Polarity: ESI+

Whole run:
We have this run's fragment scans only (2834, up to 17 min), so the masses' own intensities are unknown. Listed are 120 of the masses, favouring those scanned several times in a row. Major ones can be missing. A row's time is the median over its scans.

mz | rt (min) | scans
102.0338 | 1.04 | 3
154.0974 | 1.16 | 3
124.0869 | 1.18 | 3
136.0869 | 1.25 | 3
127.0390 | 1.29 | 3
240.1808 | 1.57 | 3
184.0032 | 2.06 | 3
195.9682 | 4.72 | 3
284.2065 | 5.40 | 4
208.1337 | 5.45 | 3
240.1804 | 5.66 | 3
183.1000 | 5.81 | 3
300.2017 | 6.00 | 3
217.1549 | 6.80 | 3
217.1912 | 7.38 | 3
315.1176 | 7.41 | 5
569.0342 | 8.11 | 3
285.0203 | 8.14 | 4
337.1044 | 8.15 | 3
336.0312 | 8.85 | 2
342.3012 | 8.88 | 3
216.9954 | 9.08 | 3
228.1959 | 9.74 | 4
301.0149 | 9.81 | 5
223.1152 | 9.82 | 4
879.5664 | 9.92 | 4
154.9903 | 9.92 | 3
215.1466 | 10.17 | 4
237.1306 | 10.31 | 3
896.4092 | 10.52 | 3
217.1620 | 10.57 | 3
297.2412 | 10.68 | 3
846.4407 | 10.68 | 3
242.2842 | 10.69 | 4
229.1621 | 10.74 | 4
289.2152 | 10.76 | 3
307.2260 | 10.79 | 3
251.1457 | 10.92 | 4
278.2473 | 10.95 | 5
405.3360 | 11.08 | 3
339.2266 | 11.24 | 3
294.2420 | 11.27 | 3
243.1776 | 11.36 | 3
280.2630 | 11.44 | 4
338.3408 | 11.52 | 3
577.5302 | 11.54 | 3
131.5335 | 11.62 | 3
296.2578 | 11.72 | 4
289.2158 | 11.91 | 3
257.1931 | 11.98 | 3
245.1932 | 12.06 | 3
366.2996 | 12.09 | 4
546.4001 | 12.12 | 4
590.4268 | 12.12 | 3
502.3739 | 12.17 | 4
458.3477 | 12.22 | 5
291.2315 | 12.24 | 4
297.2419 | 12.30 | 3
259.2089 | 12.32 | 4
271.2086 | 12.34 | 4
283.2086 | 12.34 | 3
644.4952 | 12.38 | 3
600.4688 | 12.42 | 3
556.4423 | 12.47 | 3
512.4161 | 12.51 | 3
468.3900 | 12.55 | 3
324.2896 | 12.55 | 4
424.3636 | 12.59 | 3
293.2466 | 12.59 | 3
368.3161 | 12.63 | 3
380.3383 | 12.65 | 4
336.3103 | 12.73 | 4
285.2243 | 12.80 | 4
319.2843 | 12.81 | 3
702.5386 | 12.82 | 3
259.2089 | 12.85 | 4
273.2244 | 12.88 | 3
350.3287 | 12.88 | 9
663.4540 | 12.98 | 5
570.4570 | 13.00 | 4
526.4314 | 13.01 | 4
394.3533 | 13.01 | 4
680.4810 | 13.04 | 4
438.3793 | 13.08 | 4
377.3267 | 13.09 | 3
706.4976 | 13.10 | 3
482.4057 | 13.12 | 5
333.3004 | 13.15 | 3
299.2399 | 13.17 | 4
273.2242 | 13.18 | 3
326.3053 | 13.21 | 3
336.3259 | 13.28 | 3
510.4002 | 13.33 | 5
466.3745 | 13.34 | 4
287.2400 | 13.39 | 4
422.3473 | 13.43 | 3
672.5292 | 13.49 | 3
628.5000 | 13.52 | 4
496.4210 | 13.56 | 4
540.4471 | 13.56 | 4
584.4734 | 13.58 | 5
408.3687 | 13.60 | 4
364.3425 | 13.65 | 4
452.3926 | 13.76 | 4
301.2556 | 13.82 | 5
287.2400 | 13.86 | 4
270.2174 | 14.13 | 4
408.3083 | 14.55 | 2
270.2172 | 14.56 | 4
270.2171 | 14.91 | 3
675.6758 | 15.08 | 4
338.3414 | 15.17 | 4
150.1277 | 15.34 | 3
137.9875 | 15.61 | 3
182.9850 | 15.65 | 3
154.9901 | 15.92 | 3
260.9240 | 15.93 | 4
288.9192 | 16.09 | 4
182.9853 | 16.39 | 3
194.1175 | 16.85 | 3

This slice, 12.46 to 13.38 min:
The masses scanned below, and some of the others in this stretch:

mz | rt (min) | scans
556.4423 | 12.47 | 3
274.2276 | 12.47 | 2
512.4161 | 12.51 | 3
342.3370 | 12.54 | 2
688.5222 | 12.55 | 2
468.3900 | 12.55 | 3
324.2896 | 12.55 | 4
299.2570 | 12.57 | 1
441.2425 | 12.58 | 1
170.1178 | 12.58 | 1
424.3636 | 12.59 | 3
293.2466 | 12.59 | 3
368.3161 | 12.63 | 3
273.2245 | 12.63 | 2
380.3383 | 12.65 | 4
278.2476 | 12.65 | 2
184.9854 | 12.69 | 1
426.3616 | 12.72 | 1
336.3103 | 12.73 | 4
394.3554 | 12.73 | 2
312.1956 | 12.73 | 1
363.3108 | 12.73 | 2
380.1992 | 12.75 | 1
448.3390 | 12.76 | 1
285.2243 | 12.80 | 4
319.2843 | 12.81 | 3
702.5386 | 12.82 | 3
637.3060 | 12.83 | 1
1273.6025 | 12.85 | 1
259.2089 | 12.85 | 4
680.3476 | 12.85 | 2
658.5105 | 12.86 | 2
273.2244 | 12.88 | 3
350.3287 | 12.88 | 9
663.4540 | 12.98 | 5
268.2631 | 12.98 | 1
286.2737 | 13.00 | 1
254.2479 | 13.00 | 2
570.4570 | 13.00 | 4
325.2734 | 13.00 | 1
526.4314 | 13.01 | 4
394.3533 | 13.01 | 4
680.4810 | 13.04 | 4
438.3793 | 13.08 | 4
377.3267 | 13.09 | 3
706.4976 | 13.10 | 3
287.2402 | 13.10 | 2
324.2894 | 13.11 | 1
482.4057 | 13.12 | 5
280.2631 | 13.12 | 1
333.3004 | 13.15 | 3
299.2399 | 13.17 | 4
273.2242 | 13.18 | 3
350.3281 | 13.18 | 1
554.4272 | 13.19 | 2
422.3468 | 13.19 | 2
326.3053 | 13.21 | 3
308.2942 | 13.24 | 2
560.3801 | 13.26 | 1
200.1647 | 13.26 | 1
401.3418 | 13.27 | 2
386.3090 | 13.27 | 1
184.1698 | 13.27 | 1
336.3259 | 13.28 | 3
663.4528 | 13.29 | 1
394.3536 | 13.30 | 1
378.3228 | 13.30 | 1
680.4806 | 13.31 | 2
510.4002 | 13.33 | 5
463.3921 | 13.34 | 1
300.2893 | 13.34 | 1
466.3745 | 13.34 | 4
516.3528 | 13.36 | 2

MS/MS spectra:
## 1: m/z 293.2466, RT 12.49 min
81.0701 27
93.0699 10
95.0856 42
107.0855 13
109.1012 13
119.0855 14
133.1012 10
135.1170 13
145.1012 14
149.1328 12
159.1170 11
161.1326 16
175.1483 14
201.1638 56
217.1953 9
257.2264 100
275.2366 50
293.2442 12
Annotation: Likely formula C19H32O2 ([M+H]+, ion C19H33O2+). Estimated probability 0.85.
Peaks: m/z 293.2442 C19H33O2+ precursor; m/z 275.2366 C19H31O+ (loss of H2O); m/z 257.2264 C19H29+ (loss of 2 H2O); m/z 217.1953 C16H25+ (loss of C3H8O2); m/z 175.1483 C13H19+; m/z 161.1326 C12H17+; m/z 159.1170 C12H15+; m/z 149.1328 C11H17+; m/z 145.1012 C11H13+; m/z 135.1170 C10H15+; m/z 133.1012 C10H13+; m/z 119.0855 C9H11+; m/z 109.1012 C8H13+; m/z 107.0855 C8H11+; m/z 95.0856 C7H11+; m/z 93.0699 C7H9+; m/z 81.0701 C6H9+

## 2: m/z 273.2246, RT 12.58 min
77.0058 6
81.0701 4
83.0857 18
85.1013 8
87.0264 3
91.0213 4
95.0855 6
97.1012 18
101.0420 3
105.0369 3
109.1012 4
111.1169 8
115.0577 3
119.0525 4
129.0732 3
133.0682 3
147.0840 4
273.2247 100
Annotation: Likely formula C16H32OS ([M+H]+, ion C16H33OS+). Estimated probability 0.90.
Peaks: m/z 273.2247 C16H33OS+ precursor; m/z 147.0840 C7H15OS+; m/z 133.0682 C6H13OS+; m/z 129.0732 C7H13S+; m/z 119.0525 C5H11OS+; m/z 115.0577 C6H11S+; m/z 111.1169 C8H15+; m/z 109.1012 C8H13+; m/z 105.0369 C4H9OS+; m/z 101.0420 C5H9S+; m/z 97.1012 C7H13+; m/z 95.0855 C7H11+; m/z 91.0213 C3H7OS+; m/z 87.0264 C4H7S+; m/z 85.1013 C6H13+; m/z 83.0857 C6H11+; m/z 81.0701 C6H9+; m/z 77.0058 C2H5OS+

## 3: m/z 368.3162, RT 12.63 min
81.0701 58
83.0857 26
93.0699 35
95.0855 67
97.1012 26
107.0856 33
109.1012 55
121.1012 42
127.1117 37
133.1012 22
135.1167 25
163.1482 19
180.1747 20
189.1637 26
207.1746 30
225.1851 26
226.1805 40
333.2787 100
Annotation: Likely formula C22H41NO3 ([M+H]+, ion C22H42NO3+). Estimated probability 0.74.
Peaks: m/z 333.2787 C22H37O2+ (loss of H2O + NH3); m/z 226.1805 C13H24NO2+; m/z 225.1851 C14H25O2+; m/z 207.1746 C14H23O+; m/z 189.1637 C14H21+; m/z 180.1747 C12H22N+; m/z 163.1482 C12H19+; m/z 135.1167 C10H15+; m/z 133.1012 C10H13+; m/z 127.1117 C8H15O+; m/z 121.1012 C9H13+; m/z 109.1012 C8H13+; m/z 107.0856 C8H11+; m/z 97.1012 C7H13+; m/z 95.0855 C7H11+; m/z 93.0699 C7H9+; m/z 83.0857 C6H11+; m/z 81.0701 C6H9+

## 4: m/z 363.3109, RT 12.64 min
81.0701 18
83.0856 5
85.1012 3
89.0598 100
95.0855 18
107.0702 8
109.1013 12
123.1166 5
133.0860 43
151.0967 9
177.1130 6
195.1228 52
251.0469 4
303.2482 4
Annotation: Tentatively 3,6,9,12-Tetraoxatetracosan-1-ol, CCCCCCCCCCCCOCCOCCOCCOCCO or a related isomer (C20H42O5, [M+H]+). Estimated probability 0.57.
Peaks: m/z 195.1228 C8H19O5+; m/z 151.0967 C6H15O4+; m/z 123.1166 C9H15+; m/z 109.1013 C8H13+; m/z 107.0702 C4H11O3+; m/z 95.0855 C7H11+; m/z 83.0856 C6H11+; m/z 81.0701 C6H9+
Possible structures for C20H42O5 [M+H]+ (probability): 3,6,9,12-Tetraoxatetracosan-1-ol, CCCCCCCCCCCCOCCOCCOCCOCCO: 0.30; 2-[2-[2-[2-(3-methylundecoxy)ethoxy]ethoxy]ethoxy]ethanol, CCCCCCCCC(C)CCOCCOCCOCCOCCO: 0.03; not listed: 0.67

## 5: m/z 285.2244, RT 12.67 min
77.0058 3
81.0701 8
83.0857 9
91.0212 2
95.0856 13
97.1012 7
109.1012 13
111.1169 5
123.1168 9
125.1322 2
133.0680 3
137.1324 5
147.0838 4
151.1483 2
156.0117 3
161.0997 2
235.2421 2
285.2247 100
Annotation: Likely formula C17H32OS ([M+H]+, ion C17H33OS+). Estimated probability 0.91.
Peaks: m/z 285.2247 C17H33OS+ precursor; m/z 235.2421 C17H31+ (loss of H2OS); m/z 161.0997 C8H17OS+; m/z 151.1483 C11H19+; m/z 147.0838 C7H15OS+; m/z 137.1324 C10H17+; m/z 133.0680 C6H13OS+; m/z 125.1322 C9H17+; m/z 123.1168 C9H15+; m/z 111.1169 C8H15+; m/z 109.1012 C8H13+; m/z 97.1012 C7H13+; m/z 95.0856 C7H11+; m/z 91.0212 C3H7OS+; m/z 83.0857 C6H11+; m/z 81.0701 C6H9+; m/z 77.0058 C2H5OS+

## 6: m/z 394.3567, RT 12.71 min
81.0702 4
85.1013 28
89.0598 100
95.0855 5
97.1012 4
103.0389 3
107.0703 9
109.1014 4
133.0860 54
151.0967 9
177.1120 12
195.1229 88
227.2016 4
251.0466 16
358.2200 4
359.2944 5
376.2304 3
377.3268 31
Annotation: Small ions: 107.0703 C4H11O3+, 95.0855 C7H11+, 89.0598 C4H9O2+, 85.1013 C6H13+.

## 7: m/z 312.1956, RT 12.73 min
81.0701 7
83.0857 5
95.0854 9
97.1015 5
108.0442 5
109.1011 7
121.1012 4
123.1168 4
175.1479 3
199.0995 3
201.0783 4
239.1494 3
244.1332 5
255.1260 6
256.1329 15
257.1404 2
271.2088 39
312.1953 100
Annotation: Likely formula C20H25NO2 ([M+H]+, ion C20H26NO2+). Estimated probability 0.78.
Peaks: m/z 312.1953 C20H26NO2+ precursor; m/z 256.1329 C16H18NO2+ (loss of C4H8); m/z 255.1260 C16H17NO2+•; m/z 244.1332 C15H18NO2+ (loss of C5H8); m/z 175.1479 C13H19+; m/z 123.1168 C9H15+; m/z 121.1012 C9H13+; m/z 109.1011 C8H13+; m/z 108.0442 C6H6NO+; m/z 97.1015 C7H13+; m/z 95.0854 C7H11+; m/z 83.0857 C6H11+; m/z 81.0701 C6H9+

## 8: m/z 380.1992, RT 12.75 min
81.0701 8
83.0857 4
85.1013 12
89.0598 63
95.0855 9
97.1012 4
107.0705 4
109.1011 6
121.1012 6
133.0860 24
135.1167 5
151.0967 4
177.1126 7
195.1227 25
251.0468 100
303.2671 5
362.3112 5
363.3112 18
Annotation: Small ions: 121.1012 C9H13+, 109.1011 C8H13+, 95.0855 C7H11+, 89.0598 C4H9O2+, 85.1013 C6H13+, 81.0701 C6H9+. Ranked ion formulas (unconfirmed): C20H31NO4P+, score 0.27.

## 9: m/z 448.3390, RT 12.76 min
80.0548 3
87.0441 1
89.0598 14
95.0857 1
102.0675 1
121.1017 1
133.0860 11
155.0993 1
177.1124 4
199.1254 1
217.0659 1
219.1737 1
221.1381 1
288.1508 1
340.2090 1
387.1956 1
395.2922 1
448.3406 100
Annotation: Small ions: 95.0857 C7H11+, 89.0598 C4H9O2+, 87.0441 C4H7O2+.

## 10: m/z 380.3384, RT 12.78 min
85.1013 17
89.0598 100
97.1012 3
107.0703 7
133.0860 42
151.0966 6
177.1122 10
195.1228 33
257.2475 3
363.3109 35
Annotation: Appears at about the same time as scan 4, and together they fit one molecule, C20H42O5, as [M+H]+ there and [M+NH4]+ here. Likely 3,6,9,12-Tetraoxatetracosan-1-ol, CCCCCCCCCCCCOCCOCCOCCOCCO or a close isomer (C20H42O5, [M+NH4]+). Estimated probability 0.83.
Peaks: m/z 363.3109 C20H43O5+ (loss of NH3); m/z 195.1228 C8H19O5+; m/z 151.0966 C6H15O4+; m/z 107.0703 C4H11O3+; m/z 85.1013 C6H13+

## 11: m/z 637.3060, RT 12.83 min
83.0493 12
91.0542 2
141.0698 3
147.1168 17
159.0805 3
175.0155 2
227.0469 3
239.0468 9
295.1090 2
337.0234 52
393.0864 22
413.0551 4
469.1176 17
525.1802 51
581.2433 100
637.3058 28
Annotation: Tentatively CC(C)(C)c1ccc(OP2(=O)OCC3(CO2)COP(=O)(Oc2ccc(C(C)(C)C)cc2C(C)(C)C)OC3)c(C(C)(C)C)c1 (C33H50O8P2, [M+H]+). Estimated probability 0.65.
Peaks: m/z 637.3058 C33H51O8P2+ precursor; m/z 581.2433 C29H43O8P2+ (loss of C4H8); m/z 525.1802 C25H35O8P2+; m/z 469.1176 C21H27O8P2+; m/z 393.0864 C15H23O8P2+; m/z 337.0234 C11H15O8P2+; m/z 239.0468 C11H12O4P+; m/z 147.1168 C11H15+; m/z 83.0493 C5H7O+
Possible structures for C33H50O8P2 [M+H]+ (probability): CC(C)(C)c1ccc(OP2(=O)OCC3(CO2)COP(=O)(Oc2ccc(C(C)(C)C)cc2C(C)(C)C)OC3)c(C(C)(C)C)c1: 0.65; not listed: 0.35

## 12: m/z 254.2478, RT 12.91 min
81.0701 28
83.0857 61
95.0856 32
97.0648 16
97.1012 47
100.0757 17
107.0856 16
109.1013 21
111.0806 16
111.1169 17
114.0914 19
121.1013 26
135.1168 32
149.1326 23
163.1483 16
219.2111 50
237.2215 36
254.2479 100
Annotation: Likely formula C16H31NO ([M+H]+, ion C16H32NO+). Estimated probability 0.74.
Peaks: m/z 254.2479 C16H32NO+ precursor; m/z 237.2215 C16H29O+ (loss of NH3); m/z 219.2111 C16H27+ (loss of H2O + NH3); m/z 135.1168 C10H15+; m/z 121.1013 C9H13+; m/z 114.0914 C6H12NO+; m/z 111.1169 C8H15+; m/z 111.0806 C7H11O+; m/z 109.1013 C8H13+; m/z 107.0856 C8H11+; m/z 100.0757 C5H10NO+; m/z 97.1012 C7H13+; m/z 97.0648 C6H9O+; m/z 95.0856 C7H11+; m/z 83.0857 C6H11+; m/z 81.0701 C6H9+

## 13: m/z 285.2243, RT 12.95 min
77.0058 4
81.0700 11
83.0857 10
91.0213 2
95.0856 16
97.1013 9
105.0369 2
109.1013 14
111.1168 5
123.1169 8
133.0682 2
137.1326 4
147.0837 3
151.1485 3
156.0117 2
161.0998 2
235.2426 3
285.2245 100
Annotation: Likely formula C17H32OS ([M+H]+, ion C17H33OS+). Estimated probability 0.91.
Peaks: m/z 285.2245 C17H33OS+ precursor; m/z 235.2426 C17H31+ (loss of H2OS); m/z 161.0998 C8H17OS+; m/z 151.1485 C11H19+; m/z 147.0837 C7H15OS+; m/z 137.1326 C10H17+; m/z 133.0682 C6H13OS+; m/z 123.1169 C9H15+; m/z 111.1168 C8H15+; m/z 109.1013 C8H13+; m/z 105.0369 C4H9OS+; m/z 97.1013 C7H13+; m/z 95.0856 C7H11+; m/z 91.0213 C3H7OS+; m/z 83.0857 C6H11+; m/z 81.0700 C6H9+; m/z 77.0058 C2H5OS+

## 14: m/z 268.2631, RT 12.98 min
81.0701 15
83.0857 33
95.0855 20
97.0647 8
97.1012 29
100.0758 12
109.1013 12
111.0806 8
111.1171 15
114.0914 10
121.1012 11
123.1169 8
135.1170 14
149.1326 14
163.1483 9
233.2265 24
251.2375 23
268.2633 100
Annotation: The ion is C17H34NO+. Estimated probability 1.00. Likely class: Fatty Acyls.
Peaks: m/z 268.2633 C17H34NO+ precursor; m/z 251.2375 C17H31O+ (loss of NH3); m/z 233.2265 C17H29+ (loss of H2O + NH3); m/z 135.1170 C10H15+; m/z 123.1169 C9H15+; m/z 121.1012 C9H13+; m/z 114.0914 C6H12NO+; m/z 111.1171 C8H15+; m/z 111.0806 C7H11O+; m/z 109.1013 C8H13+; m/z 100.0758 C5H10NO+; m/z 97.1012 C7H13+; m/z 97.0647 C6H9O+; m/z 95.0855 C7H11+; m/z 83.0857 C6H11+; m/z 81.0701 C6H9+

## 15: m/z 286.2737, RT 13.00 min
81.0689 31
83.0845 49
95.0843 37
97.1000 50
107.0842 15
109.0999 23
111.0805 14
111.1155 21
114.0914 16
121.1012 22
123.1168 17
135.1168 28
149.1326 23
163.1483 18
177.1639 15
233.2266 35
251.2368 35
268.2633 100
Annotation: Likely formula C17H35NO2 ([M+H]+, ion C17H36NO2+). Estimated probability 0.98.
Peaks: m/z 268.2633 C17H34NO+ (loss of H2O); m/z 251.2368 C17H31O+ (loss of H2O + NH3); m/z 233.2266 C17H29+ (loss of 2 H2O + NH3); m/z 149.1326 C11H17+; m/z 135.1168 C10H15+; m/z 123.1168 C9H15+; m/z 121.1012 C9H13+; m/z 114.0914 C6H12NO+; m/z 111.0805 C7H11O+; m/z 83.0845 C6H11+; m/z 81.0689 C6H9+

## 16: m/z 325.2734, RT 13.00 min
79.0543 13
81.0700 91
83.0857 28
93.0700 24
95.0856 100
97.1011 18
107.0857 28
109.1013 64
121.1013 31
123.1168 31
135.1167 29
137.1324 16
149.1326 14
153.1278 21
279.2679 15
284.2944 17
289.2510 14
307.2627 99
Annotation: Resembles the [M+H]+ spectrum of FA 20:3 (m/z 307.2632); the precursor differs by +H2O. That gives C20H37O3+. Most simply water added: a hydrated form, or a less dehydrated ion of the same compound, position undetermined. Treat the relationship as a lead only.
Peaks: m/z 307.2627 C20H35O2+ (loss of H2O); m/z 289.2510 C20H33O+ (loss of 2 H2O); m/z 153.1278 C10H17O+; m/z 149.1326 C11H17+; m/z 137.1324 C10H17+; m/z 135.1167 C10H15+; m/z 123.1168 C9H15+; m/z 121.1013 C9H13+; m/z 109.1013 C8H13+; m/z 107.0857 C8H11+; m/z 97.1011 C7H13+; m/z 95.0856 C7H11+; m/z 93.0700 C7H9+; m/z 83.0857 C6H11+; m/z 81.0700 C6H9+; m/z 79.0543 C6H7+

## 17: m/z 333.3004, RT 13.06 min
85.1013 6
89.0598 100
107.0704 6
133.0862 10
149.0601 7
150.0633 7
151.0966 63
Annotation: Likely formula C19H40O4 ([M+H]+, ion C19H41O4+). Estimated probability 0.98.
Peaks: m/z 151.0966 C6H15O4+; m/z 107.0704 C4H11O3+; m/z 85.1013 C6H13+
Possible structures for C19H40O4 [M+H]+ (probability): 2-[2-(2-tridecoxyethoxy)ethoxy]ethanol, CCCCCCCCCCCCCOCCOCCOCCO: 0.51; not listed: 0.49

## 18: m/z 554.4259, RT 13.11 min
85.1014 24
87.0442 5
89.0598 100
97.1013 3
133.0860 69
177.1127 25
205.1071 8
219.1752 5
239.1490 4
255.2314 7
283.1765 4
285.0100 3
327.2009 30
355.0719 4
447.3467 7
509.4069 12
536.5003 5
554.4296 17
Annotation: Likely formula C28H56O9 ([M+NH4]+, ion C28H60NO9+). Estimated probability 0.94.
Peaks: m/z 554.4296 C28H60NO9+ precursor; m/z 509.4069 C27H57O8+ (loss of CH3NO); m/z 327.2009 C14H31O8+; m/z 255.2314 C16H31O2+; m/z 219.1752 C15H23O+; m/z 205.1071 C9H17O5+; m/z 177.1127 C8H17O4+; m/z 133.0860 C6H13O3+; m/z 89.0598 C4H9O2+; m/z 87.0442 C4H7O2+; m/z 85.1014 C6H13+
Possible structures for C28H56O9 [M+NH4]+ (probability): CCCCCCCCCCCCCOCCOCCOCCOCCOCCOCCOCCOC=O (in silico): 0.14; not listed: 0.86

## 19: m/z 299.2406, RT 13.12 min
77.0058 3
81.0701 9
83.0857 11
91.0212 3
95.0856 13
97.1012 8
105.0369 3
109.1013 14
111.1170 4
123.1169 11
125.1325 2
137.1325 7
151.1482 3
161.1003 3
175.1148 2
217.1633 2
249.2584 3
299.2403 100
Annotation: Likely formula C18H34OS ([M+H]+, ion C18H35OS+). Estimated probability 0.91.
Peaks: m/z 299.2403 C18H35OS+ precursor; m/z 249.2584 C18H33+ (loss of H2OS); m/z 217.1633 C12H25OS+ (loss of C6H10); m/z 175.1148 C9H19OS+; m/z 161.1003 C8H17OS+; m/z 151.1482 C11H19+; m/z 137.1325 C10H17+; m/z 125.1325 C9H17+; m/z 123.1169 C9H15+; m/z 111.1170 C8H15+; m/z 109.1013 C8H13+; m/z 105.0369 C4H9OS+; m/z 97.1012 C7H13+; m/z 95.0856 C7H11+; m/z 91.0212 C3H7OS+; m/z 83.0857 C6H11+; m/z 81.0701 C6H9+; m/z 77.0058 C2H5OS+

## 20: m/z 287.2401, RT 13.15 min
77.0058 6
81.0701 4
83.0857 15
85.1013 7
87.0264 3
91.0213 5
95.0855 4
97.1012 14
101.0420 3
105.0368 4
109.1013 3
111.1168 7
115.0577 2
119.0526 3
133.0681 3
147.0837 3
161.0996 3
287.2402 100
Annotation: Likely formula C17H34OS ([M+H]+, ion C17H35OS+). Estimated probability 0.95.
Peaks: m/z 287.2402 C17H35OS+ precursor; m/z 161.0996 C8H17OS+; m/z 147.0837 C7H15OS+; m/z 133.0681 C6H13OS+; m/z 119.0526 C5H11OS+; m/z 115.0577 C6H11S+; m/z 111.1168 C8H15+; m/z 109.1013 C8H13+; m/z 105.0368 C4H9OS+; m/z 101.0420 C5H9S+; m/z 97.1012 C7H13+; m/z 95.0855 C7H11+; m/z 91.0213 C3H7OS+; m/z 87.0264 C4H7S+; m/z 85.1013 C6H13+; m/z 83.0857 C6H11+; m/z 81.0701 C6H9+; m/z 77.0058 C2H5OS+

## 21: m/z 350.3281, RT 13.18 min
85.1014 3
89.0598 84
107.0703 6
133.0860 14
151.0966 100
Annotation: Elutes with scan 17, and together they fit one molecule, C19H40O4, as [M+H]+ there and [M+NH4]+ here. Tentatively 2-[2-(2-tridecoxyethoxy)ethoxy]ethanol, CCCCCCCCCCCCCOCCOCCOCCO or a related isomer (C19H40O4, [M+NH4]+). Estimated probability 0.50.
Peaks: m/z 151.0966 C6H15O4+; m/z 107.0703 C4H11O3+

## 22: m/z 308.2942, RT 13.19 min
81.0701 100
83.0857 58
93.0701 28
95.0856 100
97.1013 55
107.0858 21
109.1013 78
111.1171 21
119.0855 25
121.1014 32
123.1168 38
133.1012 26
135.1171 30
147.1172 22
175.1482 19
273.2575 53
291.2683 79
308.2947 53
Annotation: The ion is C20H38NO+. Estimated probability 1.00.
Peaks: m/z 308.2947 C20H38NO+ precursor; m/z 291.2683 C20H35O+ (loss of NH3); m/z 273.2575 C20H33+ (loss of H2O + NH3); m/z 147.1172 C11H15+; m/z 135.1171 C10H15+; m/z 133.1012 C10H13+; m/z 123.1168 C9H15+; m/z 121.1014 C9H13+; m/z 119.0855 C9H11+; m/z 111.1171 C8H15+; m/z 109.1013 C8H13+; m/z 107.0858 C8H11+; m/z 97.1013 C7H13+; m/z 95.0856 C7H11+; m/z 93.0701 C7H9+; m/z 83.0857 C6H11+; m/z 81.0701 C6H9+

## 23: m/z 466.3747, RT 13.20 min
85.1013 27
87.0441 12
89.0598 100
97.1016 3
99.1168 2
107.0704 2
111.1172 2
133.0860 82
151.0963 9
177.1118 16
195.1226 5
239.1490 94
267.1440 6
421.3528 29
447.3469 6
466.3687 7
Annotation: Likely formula C24H48O7 ([M+NH4]+, ion C24H52NO7+). Estimated probability 0.95.
Peaks: m/z 466.3687 C24H52NO7+ precursor; m/z 421.3528 C23H49O6+ (loss of CH3NO); m/z 267.1440 C11H23O7+; m/z 239.1490 C10H23O6+; m/z 195.1226 C8H19O5+; m/z 151.0963 C6H15O4+; m/z 87.0441 C4H7O2+; m/z 85.1013 C6H13+

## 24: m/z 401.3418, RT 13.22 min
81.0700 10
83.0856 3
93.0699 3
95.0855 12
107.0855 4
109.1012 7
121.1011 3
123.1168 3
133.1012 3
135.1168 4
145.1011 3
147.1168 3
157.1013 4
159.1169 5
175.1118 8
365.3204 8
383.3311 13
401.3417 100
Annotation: Level 2: 7-Oxocholesterol | C27H44O2 | [M+H]+ | CC(C)CCCC(C)C1CCC2C3C(=O)C=C4CC(O)CCC4(C)C3CCC12C Alternative with the same formula: Calcidiol (C=C1CCC(O)CC1=CC=C1CCCC2(C)C1CCC2C(C)CCCC(C)(C)O).
Peaks: m/z 401.3417 C27H45O2+ precursor; m/z 383.3311 C27H43O+ (loss of H2O); m/z 365.3204 C27H41+ (loss of 2 H2O); m/z 175.1118 C12H15O+; m/z 159.1169 C12H15+; m/z 157.1013 C12H13+; m/z 147.1168 C11H15+; m/z 145.1011 C11H13+; m/z 135.1168 C10H15+; m/z 133.1012 C10H13+; m/z 123.1168 C9H15+; m/z 121.1011 C9H13+; m/z 109.1012 C8H13+; m/z 107.0855 C8H11+; m/z 95.0855 C7H11+; m/z 93.0699 C7H9+; m/z 83.0856 C6H11+; m/z 81.0700 C6H9+

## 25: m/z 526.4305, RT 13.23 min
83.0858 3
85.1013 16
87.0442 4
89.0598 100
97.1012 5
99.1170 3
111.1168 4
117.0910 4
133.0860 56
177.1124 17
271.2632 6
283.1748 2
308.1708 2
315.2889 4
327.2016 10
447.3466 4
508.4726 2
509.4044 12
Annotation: Likely formula C27H56O8 ([M+NH4]+, ion C27H60NO8+). Estimated probability 0.96.
Peaks: m/z 509.4044 C27H57O8+ (loss of NH3); m/z 327.2016 C14H31O8+; m/z 271.2632 C17H35O2+; m/z 117.0910 C6H13O2+; m/z 97.1012 C7H13+; m/z 85.1013 C6H13+
Possible structures for C27H56O8 [M+NH4]+ (probability): CCCCCCCCCCCCCOCCOCCOCCOCCOCCOCCOCCO: 0.19; CCCCCCCCCCCC(C)OCCOCCOCCOCCOCCOCCOCCO (in silico): 0.10; not listed: 0.71

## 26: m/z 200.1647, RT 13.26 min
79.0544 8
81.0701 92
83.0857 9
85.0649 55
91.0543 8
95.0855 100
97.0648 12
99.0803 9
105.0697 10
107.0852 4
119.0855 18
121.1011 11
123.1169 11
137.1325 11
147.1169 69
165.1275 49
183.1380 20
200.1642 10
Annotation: The ion is C11H22NO2+. Estimated probability 0.96.
Peaks: m/z 200.1642 C11H22NO2+ precursor; m/z 183.1380 C11H19O2+ (loss of NH3); m/z 165.1275 C11H17O+ (loss of H2O + NH3); m/z 147.1169 C11H15+ (loss of 2 H2O + NH3); m/z 137.1325 C10H17+ (loss of CH5NO2); m/z 123.1169 C9H15+ (loss of C2H7NO2); m/z 121.1011 C9H13+; m/z 119.0855 C9H11+; m/z 107.0852 C8H11+; m/z 105.0697 C8H9+; m/z 99.0803 C6H11O+; m/z 97.0648 C6H9O+; m/z 95.0855 C7H11+; m/z 91.0543 C7H7+; m/z 85.0649 C5H9O+; m/z 83.0857 C6H11+; m/z 81.0701 C6H9+; m/z 79.0544 C6H7+

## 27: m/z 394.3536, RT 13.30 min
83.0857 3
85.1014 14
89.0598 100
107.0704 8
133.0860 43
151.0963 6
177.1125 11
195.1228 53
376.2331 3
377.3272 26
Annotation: Likely formula C21H44O5 ([M+NH4]+, ion C21H48NO5+). Estimated probability 0.95. Likely class: Organooxygen compounds.
Peaks: m/z 377.3272 C21H45O5+ (loss of NH3); m/z 195.1228 C8H19O5+; m/z 151.0963 C6H15O4+; m/z 107.0704 C4H11O3+; m/z 85.1014 C6H13+
Possible structures for C21H44O5 [M+NH4]+ (probability): 2-[2-[2-(2-tridecoxyethoxy)ethoxy]ethoxy]ethanol, CCCCCCCCCCCCCOCCOCCOCCOCCO: 0.13; 2-[2-[2-(2-tridecan-7-yloxyethoxy)ethoxy]ethoxy]ethanol, CCCCCCC(CCCCCC)OCCOCCOCCOCCO: 0.06; CCCCCCCCCCCC(C)OCCOCCOCCOCCO (in silico): 0.04; not listed: 0.77

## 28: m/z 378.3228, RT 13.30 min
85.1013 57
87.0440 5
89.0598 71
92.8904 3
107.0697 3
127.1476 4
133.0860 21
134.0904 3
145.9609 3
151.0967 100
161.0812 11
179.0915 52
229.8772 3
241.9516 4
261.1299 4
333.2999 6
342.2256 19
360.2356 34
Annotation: Likely formula C20H40O5 ([M+NH4]+, ion C20H44NO5+). Estimated probability 0.94.
Peaks: m/z 333.2999 C19H41O4+ (loss of CH3NO); m/z 179.0915 C7H15O5+; m/z 161.0812 C7H13O4+; m/z 151.0967 C6H15O4+; m/z 87.0440 C4H7O2+; m/z 85.1013 C6H13+
Possible structures for C20H40O5 [M+NH4]+ (probability): CCCCCCCCCCCCCOCCOCCOCCOC=O (in silico): 0.18; not listed: 0.82

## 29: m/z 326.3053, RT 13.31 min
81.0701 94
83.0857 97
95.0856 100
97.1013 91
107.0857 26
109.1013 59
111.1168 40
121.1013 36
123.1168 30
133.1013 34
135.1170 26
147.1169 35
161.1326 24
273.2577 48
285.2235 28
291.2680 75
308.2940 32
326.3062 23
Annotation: The ion is C20H40NO2+. Estimated probability 0.99.
Peaks: m/z 326.3062 C20H40NO2+ precursor; m/z 308.2940 C20H38NO+ (loss of H2O); m/z 291.2680 C20H35O+ (loss of H2O + NH3); m/z 273.2577 C20H33+ (loss of 2 H2O + NH3); m/z 161.1326 C12H17+; m/z 147.1169 C11H15+; m/z 135.1170 C10H15+; m/z 133.1013 C10H13+; m/z 123.1168 C9H15+; m/z 121.1013 C9H13+; m/z 111.1168 C8H15+; m/z 109.1013 C8H13+; m/z 107.0857 C8H11+; m/z 97.1013 C7H13+; m/z 95.0856 C7H11+; m/z 83.0857 C6H11+; m/z 81.0701 C6H9+

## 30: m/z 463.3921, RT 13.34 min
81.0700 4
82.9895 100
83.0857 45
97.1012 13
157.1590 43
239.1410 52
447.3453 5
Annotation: Ranked ion formulas (unconfirmed): C26H56O4P+, score 0.76. Top candidate: [M+H]+ of C26H55O4P. Under C26H56O4P+: peaks explained: 239.1410 C10H24O4P+, 157.1590 C10H21O+, 97.1012 C7H13+, 83.0857 C6H11+, 82.9895 H4O3P+, 81.0700 C6H9+.

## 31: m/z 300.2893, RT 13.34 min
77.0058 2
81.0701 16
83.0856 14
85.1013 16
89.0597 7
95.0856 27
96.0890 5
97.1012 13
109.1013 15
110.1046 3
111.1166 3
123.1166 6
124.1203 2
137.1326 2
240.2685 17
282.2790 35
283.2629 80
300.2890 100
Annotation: The ion is C18H38NO2+. May be an in-source fragment. Estimated probability 1.00.
Peaks: m/z 300.2890 C18H38NO2+ precursor; m/z 283.2629 C18H35O2+ (loss of NH3); m/z 282.2790 C18H36NO+ (loss of H2O); m/z 240.2685 C16H34N+ (loss of C2H4O2); m/z 123.1166 C9H15+; m/z 109.1013 C8H13+; m/z 97.1012 C7H13+; m/z 95.0856 C7H11+; m/z 85.1013 C6H13+; m/z 83.0856 C6H11+; m/z 81.0701 C6H9+

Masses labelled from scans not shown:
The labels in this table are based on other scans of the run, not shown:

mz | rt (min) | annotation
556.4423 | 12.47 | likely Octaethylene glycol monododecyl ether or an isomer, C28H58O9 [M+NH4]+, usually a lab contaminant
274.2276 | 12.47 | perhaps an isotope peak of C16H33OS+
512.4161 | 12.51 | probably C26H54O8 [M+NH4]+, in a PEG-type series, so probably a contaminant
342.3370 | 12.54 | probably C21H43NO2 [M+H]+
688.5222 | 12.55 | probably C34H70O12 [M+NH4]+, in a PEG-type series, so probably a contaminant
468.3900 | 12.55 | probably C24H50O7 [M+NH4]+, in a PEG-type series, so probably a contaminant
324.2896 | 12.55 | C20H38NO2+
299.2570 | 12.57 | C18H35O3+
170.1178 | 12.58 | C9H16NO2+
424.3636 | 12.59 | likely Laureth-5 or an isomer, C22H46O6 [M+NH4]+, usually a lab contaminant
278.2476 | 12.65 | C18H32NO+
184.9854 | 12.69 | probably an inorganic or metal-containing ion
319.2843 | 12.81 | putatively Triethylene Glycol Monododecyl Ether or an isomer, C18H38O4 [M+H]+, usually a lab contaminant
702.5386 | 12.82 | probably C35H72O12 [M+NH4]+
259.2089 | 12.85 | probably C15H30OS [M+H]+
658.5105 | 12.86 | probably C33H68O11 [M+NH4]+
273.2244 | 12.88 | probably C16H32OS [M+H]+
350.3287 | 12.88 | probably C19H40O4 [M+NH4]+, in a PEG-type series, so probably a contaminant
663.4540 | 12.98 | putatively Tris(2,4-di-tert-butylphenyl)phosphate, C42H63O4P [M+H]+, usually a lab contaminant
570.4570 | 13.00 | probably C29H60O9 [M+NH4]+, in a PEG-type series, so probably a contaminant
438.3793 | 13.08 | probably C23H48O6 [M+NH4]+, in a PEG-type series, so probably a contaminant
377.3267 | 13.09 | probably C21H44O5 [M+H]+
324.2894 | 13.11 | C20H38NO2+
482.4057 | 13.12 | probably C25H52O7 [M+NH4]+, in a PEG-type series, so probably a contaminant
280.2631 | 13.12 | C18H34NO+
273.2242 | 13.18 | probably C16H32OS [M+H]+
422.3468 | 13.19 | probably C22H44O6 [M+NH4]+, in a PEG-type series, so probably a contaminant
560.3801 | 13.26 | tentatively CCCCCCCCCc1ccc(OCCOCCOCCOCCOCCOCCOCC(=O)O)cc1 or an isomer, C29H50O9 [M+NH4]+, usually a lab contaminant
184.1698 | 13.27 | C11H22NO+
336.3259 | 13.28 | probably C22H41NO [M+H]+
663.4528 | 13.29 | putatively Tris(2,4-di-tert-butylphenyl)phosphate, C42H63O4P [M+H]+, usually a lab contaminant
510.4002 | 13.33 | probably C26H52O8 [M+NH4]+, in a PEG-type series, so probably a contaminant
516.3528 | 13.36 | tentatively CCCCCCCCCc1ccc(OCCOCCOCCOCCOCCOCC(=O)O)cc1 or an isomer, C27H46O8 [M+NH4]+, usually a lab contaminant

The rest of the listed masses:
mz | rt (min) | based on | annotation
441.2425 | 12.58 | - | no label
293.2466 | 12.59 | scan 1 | probably C19H32O2 [M+H]+
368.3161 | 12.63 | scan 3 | probably C22H41NO3 [M+H]+
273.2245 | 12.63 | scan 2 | probably C16H32OS [M+H]+
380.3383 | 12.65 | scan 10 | likely 3,6,9,12-Tetraoxatetracosan-1-ol or an isomer, C20H42O5 [M+NH4]+, usually a lab contaminant
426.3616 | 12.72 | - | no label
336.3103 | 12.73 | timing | probably [M+NH4]+ of the molecule that gives 319.2843 (putatively Triethylene Glycol Monododecyl Ether or an isomer), usually a lab contaminant
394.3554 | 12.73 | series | likely a PEG-type polymer or detergent, in a series with steps of C2H4O
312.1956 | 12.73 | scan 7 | probably C20H25NO2 [M+H]+
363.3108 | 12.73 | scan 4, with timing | probably [M+H]+ of the molecule that gives 380.3383 (likely 3,6,9,12-Tetraoxatetracosan-1-ol or an isomer), usually a lab contaminant
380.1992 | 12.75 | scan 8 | no label
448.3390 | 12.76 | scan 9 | no label
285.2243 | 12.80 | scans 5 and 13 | probably C17H32OS [M+H]+
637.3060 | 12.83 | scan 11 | tentatively CC(C)(C)c1ccc(OP2(=O)OCC3(CO2)COP(=O)(Oc2ccc(C(C)(C)C)cc2C(C)(C)C)OC3)c(C(C)(C)C)c1, C33H50O8P2 [M+H]+, usually a lab contaminant
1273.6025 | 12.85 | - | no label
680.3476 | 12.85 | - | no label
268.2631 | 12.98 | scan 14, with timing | probably [M+H-H2O]+ of the molecule that gives 286.2737 (C17H35NO2)
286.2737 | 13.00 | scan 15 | probably C17H35NO2 [M+H]+
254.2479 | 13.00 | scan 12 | probably C16H31NO [M+H]+
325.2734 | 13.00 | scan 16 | C20H37O3+
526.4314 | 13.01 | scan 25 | probably C27H56O8 [M+NH4]+, in a PEG-type series, so probably a contaminant
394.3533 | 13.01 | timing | probably [M+NH4]+ of the molecule that gives 377.3267 (C21H44O5)
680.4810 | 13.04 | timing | probably [M+NH4]+ of the molecule that gives 663.4540 (putatively Tris(2,4-di-tert-butylphenyl)phosphate), usually a lab contaminant
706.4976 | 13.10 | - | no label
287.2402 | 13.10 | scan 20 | probably C17H34OS [M+H]+
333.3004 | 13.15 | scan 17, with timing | probably [M+H]+ of the molecule that gives 350.3281 (tentatively 2-[2-(2-tridecoxyethoxy)ethoxy]ethanol or an isomer), usually a lab contaminant
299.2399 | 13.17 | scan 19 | probably C18H34OS [M+H]+
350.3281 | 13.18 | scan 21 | tentatively 2-[2-(2-tridecoxyethoxy)ethoxy]ethanol or an isomer, C19H40O4 [M+NH4]+, usually a lab contaminant
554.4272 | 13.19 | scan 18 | probably C28H56O9 [M+NH4]+, in a PEG-type series, so probably a contaminant
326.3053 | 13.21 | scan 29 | C20H40NO2+
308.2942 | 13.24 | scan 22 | C20H38NO+
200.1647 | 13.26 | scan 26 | C11H22NO2+
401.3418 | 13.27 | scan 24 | putatively 7-Oxocholesterol or an isomer, C27H44O2 [M+H]+
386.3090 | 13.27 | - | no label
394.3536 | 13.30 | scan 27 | probably C21H44O5 [M+NH4]+, in a PEG-type series, so probably a contaminant
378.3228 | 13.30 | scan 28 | probably C20H40O5 [M+NH4]+, in a PEG-type series, so probably a contaminant
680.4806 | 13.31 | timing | probably [M+NH4]+ of the molecule that gives 663.4528 (putatively Tris(2,4-di-tert-butylphenyl)phosphate), usually a lab contaminant
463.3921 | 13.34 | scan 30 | no label
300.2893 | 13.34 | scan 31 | C18H38NO2+
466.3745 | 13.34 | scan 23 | probably C24H48O7 [M+NH4]+, in a PEG-type series, so probably a contaminant

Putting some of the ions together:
- At 12.65 min, 2 masses probably come from one molecule, likely 3,6,9,12-Tetraoxatetracosan-1-ol or an isomer (C20H42O5), usually a lab contaminant: 380.3383 [M+NH4]+ and 363.3108 [M+H]+.
- At 12.81 min, 2 masses probably come from one molecule, putatively Triethylene Glycol Monododecyl Ether or an isomer (C18H38O4), usually a lab contaminant: 319.2843 [M+H]+ and 336.3103 [M+NH4]+.
- At 12.98 min, 2 masses probably come from one molecule, putatively Tris(2,4-di-tert-butylphenyl)phosphate (C42H63O4P), usually a lab contaminant: 663.4540 [M+H]+ and 680.4810 [M+NH4]+.
- At 13.00 min, 2 masses probably come from one molecule, C17H35NO2: 286.2737 [M+H]+ and 268.2631 [M+H-H2O]+.
- At 13.09 min, 2 masses probably come from one molecule, C21H44O5: 377.3267 [M+H]+ and 394.3533 [M+NH4]+.
- At 13.18 min, 2 masses probably come from one molecule, tentatively 2-[2-(2-tridecoxyethoxy)ethoxy]ethanol or an isomer (C19H40O4), usually a lab contaminant: 350.3281 [M+NH4]+ and 333.3004 [M+H]+.
- At 13.29 min, 2 masses probably come from one molecule, putatively Tris(2,4-di-tert-butylphenyl)phosphate (C42H63O4P), usually a lab contaminant: 663.4528 [M+H]+ and 680.4806 [M+NH4]+.